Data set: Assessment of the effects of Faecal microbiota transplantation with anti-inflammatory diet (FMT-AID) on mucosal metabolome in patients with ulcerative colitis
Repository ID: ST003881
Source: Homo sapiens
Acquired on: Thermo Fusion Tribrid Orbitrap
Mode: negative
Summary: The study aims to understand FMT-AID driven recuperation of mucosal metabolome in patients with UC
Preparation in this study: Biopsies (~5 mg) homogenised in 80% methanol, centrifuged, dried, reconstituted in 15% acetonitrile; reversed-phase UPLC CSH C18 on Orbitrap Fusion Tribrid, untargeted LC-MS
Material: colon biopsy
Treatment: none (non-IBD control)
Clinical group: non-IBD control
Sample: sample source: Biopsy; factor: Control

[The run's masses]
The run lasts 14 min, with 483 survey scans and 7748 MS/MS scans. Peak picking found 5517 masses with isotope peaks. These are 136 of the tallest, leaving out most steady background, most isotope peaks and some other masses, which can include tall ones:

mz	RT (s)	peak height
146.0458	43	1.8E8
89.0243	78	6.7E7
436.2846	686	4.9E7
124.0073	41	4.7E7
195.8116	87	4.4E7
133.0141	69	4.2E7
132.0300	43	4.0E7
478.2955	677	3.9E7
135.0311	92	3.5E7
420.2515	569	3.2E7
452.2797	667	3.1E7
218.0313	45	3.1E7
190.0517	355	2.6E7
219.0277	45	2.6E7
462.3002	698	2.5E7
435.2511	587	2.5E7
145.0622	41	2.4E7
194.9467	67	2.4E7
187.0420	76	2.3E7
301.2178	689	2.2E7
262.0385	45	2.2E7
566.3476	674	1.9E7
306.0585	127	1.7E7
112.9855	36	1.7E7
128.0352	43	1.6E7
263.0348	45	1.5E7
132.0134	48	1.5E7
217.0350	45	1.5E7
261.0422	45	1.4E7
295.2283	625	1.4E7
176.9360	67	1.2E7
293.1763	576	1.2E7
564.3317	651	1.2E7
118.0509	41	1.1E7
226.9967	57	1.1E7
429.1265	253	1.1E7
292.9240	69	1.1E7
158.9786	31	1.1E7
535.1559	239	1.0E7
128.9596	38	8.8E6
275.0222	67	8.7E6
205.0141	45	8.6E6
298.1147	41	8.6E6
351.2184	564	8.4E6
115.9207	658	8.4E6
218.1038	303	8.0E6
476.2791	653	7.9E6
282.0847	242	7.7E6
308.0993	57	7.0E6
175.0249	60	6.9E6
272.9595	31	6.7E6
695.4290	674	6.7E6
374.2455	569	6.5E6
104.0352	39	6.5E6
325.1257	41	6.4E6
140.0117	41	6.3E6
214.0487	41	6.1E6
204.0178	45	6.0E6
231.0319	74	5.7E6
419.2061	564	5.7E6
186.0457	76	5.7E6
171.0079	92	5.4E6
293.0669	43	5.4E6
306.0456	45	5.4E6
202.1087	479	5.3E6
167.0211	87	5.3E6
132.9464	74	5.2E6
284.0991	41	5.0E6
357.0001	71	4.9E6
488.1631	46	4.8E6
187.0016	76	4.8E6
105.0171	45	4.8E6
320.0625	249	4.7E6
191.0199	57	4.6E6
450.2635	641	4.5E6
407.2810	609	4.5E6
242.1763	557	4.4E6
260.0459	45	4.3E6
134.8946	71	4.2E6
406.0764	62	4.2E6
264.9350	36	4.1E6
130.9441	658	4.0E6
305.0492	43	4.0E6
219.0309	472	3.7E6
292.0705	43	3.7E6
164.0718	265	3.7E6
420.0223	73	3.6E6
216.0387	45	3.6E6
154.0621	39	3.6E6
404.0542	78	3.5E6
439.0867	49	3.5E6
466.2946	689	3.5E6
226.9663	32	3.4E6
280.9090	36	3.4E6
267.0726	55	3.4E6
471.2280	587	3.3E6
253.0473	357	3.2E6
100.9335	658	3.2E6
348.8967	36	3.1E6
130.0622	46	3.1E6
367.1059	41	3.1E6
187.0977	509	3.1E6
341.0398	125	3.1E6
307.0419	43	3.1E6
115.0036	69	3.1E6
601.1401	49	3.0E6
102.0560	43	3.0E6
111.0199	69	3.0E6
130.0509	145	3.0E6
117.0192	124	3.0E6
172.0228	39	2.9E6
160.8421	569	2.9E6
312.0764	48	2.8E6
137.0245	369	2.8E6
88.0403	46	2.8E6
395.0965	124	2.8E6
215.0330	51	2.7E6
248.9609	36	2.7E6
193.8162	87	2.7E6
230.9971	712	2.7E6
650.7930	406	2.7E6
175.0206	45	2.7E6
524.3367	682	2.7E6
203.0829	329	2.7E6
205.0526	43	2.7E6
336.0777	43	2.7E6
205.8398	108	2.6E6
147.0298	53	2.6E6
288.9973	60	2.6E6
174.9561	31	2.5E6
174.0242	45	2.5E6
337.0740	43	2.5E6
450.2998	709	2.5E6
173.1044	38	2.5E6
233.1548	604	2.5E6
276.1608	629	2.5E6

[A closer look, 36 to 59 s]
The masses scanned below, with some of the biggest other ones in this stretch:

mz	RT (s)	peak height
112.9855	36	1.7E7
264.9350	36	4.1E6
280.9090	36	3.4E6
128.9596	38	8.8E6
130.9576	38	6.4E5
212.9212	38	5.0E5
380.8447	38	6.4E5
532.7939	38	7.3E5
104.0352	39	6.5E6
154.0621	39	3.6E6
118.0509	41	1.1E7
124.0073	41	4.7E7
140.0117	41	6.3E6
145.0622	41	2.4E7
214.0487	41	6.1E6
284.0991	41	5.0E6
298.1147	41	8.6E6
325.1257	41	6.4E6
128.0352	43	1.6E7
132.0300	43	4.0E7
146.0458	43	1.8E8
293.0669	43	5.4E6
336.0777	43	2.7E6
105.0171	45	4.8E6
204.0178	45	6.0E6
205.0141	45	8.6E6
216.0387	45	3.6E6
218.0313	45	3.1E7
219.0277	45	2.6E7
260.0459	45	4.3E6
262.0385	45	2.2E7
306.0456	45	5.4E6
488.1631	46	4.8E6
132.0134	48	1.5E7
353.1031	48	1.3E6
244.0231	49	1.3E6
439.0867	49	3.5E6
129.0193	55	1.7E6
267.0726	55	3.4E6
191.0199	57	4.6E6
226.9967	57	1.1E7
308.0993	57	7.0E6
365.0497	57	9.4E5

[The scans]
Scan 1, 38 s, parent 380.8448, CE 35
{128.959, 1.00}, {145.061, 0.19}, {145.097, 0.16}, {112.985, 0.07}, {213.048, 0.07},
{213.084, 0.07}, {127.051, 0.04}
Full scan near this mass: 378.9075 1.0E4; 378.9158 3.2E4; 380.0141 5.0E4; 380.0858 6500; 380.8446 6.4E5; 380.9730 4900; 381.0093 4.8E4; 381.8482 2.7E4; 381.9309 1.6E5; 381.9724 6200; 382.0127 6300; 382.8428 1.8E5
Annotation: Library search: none. Formula: undetermined.

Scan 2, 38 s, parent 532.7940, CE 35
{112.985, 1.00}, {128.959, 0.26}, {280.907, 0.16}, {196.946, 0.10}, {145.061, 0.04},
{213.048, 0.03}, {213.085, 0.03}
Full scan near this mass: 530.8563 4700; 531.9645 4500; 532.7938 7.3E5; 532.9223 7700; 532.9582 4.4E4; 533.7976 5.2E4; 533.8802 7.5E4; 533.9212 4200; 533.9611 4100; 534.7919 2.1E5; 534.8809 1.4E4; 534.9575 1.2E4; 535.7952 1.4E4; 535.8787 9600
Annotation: Reads as inorganic or metal-containing ion.

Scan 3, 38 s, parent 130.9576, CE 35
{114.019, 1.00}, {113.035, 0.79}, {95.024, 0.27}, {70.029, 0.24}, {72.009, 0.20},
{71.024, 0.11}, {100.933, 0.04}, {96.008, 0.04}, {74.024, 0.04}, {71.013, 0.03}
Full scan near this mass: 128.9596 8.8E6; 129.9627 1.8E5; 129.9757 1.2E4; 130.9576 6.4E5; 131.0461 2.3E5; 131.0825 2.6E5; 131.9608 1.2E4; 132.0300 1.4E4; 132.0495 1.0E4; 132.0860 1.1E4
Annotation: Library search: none. Formula: undetermined.

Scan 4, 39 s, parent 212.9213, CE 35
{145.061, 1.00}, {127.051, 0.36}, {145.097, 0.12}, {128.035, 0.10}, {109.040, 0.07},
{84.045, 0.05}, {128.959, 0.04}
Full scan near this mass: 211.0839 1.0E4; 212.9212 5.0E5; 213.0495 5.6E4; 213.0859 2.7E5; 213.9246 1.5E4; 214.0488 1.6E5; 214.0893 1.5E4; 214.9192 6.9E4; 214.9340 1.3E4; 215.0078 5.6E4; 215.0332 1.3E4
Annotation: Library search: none. Formula: undetermined.

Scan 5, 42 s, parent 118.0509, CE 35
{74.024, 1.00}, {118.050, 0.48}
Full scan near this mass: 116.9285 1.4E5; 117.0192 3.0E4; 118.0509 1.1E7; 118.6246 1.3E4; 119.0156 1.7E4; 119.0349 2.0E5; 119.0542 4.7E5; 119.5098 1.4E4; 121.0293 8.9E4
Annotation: [M-H]- of C4H9NO3: threonine, CC(O)C(N)C(=O)O. Likely class: Carboxylic acids and derivatives.
Fragment ions:
74.024: C2H4NO2- glycinate
118.050: precursor
Candidates for C4H9NO3 [M-H]-, with the chance of each:
92% threonine, CC(O)C(N)C(=O)O
8% something else

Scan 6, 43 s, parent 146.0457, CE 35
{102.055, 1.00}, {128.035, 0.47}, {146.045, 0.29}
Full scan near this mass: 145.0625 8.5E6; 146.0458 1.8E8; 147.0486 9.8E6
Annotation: [M-H]- of C5H9NO4: glutamic acid, NC(CCC(=O)O)C(=O)O. Likely class: Carboxylic acids and derivatives.
Fragment ions:
102.055: C4H8NO2- (loss of CO2)
128.035: C5H6NO3- (loss of H2O)
146.045: precursor
Candidates for C5H9NO4 [M-H]-, with the chance of each:
96% glutamic acid, NC(CCC(=O)O)C(=O)O
4% something else

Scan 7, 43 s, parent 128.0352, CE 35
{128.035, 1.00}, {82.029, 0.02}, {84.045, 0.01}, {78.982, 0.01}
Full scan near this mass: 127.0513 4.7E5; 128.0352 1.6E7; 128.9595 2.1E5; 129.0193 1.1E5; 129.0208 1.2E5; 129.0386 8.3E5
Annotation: Elutes with scan 6, whose fragments include this mass, so it may be a piece broken off in the ion source. From this scan alone: Composition C5H6NO3-; not identified further.
Fragment ions:
82.029: C4H4NO- (loss of CH2O2)
84.045: C4H6NO- (loss of CO2)
128.035: precursor

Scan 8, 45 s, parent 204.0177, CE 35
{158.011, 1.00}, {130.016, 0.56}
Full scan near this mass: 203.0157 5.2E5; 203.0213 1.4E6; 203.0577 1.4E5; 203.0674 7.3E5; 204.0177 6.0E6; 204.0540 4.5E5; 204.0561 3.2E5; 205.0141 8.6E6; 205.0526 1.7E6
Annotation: Reads as metal adduct ion.

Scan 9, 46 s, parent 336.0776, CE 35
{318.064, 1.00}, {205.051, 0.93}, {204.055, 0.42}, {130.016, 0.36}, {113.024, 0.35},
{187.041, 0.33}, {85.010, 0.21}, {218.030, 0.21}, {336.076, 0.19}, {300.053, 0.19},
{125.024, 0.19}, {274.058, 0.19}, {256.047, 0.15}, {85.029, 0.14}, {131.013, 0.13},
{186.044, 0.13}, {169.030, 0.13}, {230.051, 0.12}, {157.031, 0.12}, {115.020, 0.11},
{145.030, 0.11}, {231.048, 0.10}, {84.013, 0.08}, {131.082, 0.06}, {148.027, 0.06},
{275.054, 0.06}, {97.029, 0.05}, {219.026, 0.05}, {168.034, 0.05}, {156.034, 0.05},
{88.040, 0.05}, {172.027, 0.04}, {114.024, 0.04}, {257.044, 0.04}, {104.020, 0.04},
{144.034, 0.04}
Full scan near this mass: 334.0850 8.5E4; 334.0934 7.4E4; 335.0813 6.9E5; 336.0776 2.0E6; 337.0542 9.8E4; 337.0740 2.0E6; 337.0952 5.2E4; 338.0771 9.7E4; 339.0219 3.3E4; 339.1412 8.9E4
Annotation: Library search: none. Formula: undetermined. Neutral losses: H2O to 318.064, 2 H2O to 300.053.

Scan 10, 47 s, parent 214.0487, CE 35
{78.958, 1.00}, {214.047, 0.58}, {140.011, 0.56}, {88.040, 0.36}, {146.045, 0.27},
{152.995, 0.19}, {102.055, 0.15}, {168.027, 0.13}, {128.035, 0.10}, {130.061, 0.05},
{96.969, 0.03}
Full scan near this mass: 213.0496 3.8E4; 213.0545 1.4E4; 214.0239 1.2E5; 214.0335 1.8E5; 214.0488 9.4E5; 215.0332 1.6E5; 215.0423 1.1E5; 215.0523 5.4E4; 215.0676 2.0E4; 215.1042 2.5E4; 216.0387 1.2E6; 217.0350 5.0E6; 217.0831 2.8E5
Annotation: Composition C5H13NO6P-; not identified further. Likely class: Glycerophospholipids.
Fragment ions:
78.958: O3P-
88.040: C3H6NO2-
102.055: C4H8NO2-
128.035: C5H6NO3-
140.011: C2H7NO4P- (loss of C3H6O2)
152.995: C3H6O5P- (loss of C2H7NO)
214.047: precursor

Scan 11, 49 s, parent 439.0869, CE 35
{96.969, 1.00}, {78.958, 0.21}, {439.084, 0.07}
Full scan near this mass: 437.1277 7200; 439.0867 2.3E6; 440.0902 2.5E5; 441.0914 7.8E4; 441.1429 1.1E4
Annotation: Ion C12H24O15P-, likely [M-H]- of C12H25O15P; structure open.
Fragment ions:
78.958: O3P-
96.969: H2O4P-
439.084: precursor
Candidates for C12H25O15P [M-H]-, with the chance of each:
7% O=P(O)(O)OC(O)C(O)C(O)C(O)C(O)COC1OC(CO)C(O)C(O)C1O (in silico)
3% O=P(O)(O)OCC(O)C(O)C(O)C(O)C(O)OCC1OC(O)C(O)C(O)C1O (in silico)
90% something else

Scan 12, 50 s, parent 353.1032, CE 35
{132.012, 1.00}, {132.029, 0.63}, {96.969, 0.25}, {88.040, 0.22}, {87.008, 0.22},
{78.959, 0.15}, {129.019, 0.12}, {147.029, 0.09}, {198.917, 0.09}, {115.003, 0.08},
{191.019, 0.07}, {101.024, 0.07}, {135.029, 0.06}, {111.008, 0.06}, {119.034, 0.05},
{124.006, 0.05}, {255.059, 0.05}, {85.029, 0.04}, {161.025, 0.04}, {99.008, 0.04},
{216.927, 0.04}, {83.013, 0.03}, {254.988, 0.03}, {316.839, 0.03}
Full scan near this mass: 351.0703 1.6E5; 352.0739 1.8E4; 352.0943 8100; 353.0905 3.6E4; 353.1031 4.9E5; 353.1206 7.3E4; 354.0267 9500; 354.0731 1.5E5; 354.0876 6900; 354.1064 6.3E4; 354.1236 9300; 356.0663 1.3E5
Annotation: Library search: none. Ranked ion formulas (unconfirmed): C12H21N2O8S- 0.48.

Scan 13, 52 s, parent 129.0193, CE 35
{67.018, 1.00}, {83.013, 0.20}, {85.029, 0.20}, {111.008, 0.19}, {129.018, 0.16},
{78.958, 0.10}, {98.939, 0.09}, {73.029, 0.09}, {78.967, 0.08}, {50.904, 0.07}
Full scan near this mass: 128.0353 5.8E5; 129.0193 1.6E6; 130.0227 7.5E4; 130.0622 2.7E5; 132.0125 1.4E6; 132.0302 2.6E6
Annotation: Composition C5H5O4-; not identified further.
Fragment ions:
67.018: C4H3O- (loss of CH2O3)
73.029: C3H5O2- (loss of C2O2)
83.013: C4H3O2- (loss of CH2O2)
85.029: C4H5O2- (loss of CO2)
111.008: C5H3O3- (loss of H2O)
129.018: precursor

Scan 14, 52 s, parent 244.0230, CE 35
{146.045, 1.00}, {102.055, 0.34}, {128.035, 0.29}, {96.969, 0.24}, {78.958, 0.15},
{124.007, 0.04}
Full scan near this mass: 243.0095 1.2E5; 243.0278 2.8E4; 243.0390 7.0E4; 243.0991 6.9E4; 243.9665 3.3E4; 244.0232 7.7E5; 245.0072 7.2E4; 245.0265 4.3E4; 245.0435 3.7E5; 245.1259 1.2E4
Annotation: Ion formula probably C5H11NO8P-. Likely class: Carboxylic acids and derivatives.
Fragment ions:
78.958: O3P-
96.969: H2O4P-
102.055: C4H8NO2-
128.035: C5H6NO3-
146.045: C5H8NO4- (loss of H3PO4)

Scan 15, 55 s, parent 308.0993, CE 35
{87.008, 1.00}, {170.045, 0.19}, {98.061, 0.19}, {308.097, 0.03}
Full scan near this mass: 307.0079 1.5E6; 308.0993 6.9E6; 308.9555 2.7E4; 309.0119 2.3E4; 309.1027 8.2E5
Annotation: N-acetylneuraminate, C11H19NO9, [M-H]-, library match (level 2). SMILES CC(=O)NC1C(O)CC(O)(C(=O)O)OC1C(O)C(O)CO The isomer Aceneuramic acid (CC(=O)NC(C(O)CC(=O)C(=O)O)C(O)C(O)C(O)CO) fits about as well. (Organooxygen compounds).
Fragment ions:
87.008: C3H3O3-
98.061: C5H8NO-
170.045: C7H8NO4-
308.097: precursor

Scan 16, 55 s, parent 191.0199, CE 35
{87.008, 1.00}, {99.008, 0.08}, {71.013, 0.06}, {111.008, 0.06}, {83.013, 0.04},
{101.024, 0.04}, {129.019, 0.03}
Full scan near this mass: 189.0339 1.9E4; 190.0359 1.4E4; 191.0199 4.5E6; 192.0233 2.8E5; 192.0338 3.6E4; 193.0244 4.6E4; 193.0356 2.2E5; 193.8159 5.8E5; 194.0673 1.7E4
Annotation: Composition C6H7O7-; not identified further.
Fragment ions:
71.013: C3H3O2-
83.013: C4H3O2-
87.008: C3H3O3-
99.008: C4H3O3- (loss of C2H4O4)
111.008: C5H3O3- (loss of CH4O4)

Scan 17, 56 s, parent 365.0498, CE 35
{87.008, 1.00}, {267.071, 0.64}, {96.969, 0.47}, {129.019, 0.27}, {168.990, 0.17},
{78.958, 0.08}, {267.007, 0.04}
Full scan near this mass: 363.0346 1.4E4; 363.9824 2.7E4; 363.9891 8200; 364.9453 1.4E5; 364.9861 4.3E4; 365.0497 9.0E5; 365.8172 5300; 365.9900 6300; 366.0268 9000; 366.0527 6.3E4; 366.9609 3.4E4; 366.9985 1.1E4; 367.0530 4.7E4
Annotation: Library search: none. Ranked ion formulas (unconfirmed): C9H18O13P- 0.89; C10H14N4O9P- 0.10. The first would be C9H19O13P as [M-H]-. If C9H18O13P-: assigned ions: 267.071 C9H15O9-, 168.990 C3H6O6P-, 129.019 C5H5O4-, 96.969 H2O4P-, 87.008 C3H3O3-, 78.958 O3P-. Neutral losses: H3PO4 to 267.071.

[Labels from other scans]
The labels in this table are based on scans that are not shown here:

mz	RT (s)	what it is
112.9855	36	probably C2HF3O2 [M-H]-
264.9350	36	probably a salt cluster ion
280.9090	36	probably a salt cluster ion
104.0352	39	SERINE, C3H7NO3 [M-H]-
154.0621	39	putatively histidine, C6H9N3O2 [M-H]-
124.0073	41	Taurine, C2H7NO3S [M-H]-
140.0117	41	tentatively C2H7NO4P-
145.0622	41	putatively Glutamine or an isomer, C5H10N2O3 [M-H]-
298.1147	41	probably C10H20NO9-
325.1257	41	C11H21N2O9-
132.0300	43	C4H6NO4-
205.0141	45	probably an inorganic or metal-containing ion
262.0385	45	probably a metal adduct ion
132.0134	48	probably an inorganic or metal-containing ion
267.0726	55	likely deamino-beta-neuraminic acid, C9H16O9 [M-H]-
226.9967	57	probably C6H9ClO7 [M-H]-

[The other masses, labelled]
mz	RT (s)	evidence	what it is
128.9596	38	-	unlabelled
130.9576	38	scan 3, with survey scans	probably an isotope peak of 128.9596
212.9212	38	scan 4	unlabelled
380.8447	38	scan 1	unlabelled
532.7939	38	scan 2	probably an inorganic or metal-containing ion
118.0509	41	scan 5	threonine, C4H9NO3 [M-H]-
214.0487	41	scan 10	C5H13NO6P-
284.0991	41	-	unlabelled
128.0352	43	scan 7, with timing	C5H6NO3-, probably an in-source fragment of the molecule that gives 146.0458 (glutamic acid)
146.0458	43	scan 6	glutamic acid, C5H9NO4 [M-H]-
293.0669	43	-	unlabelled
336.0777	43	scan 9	unlabelled
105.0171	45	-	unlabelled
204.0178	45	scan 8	probably a metal adduct ion
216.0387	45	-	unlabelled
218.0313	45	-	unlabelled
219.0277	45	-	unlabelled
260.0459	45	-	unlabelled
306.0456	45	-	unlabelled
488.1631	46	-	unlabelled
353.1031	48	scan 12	unlabelled
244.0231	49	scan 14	tentatively C5H11NO8P-
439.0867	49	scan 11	probably C12H25O15P [M-H]-
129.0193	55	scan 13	C5H5O4-
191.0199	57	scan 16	C6H7O7-
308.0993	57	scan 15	putatively N-acetylneuraminate or an isomer, C11H19NO9 [M-H]-
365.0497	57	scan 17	unlabelled

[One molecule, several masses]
- At 43 s, 2 masses probably come from one molecule, glutamic acid (C5H9NO4): 146.0458 [M-H]- and 128.0352 fragment.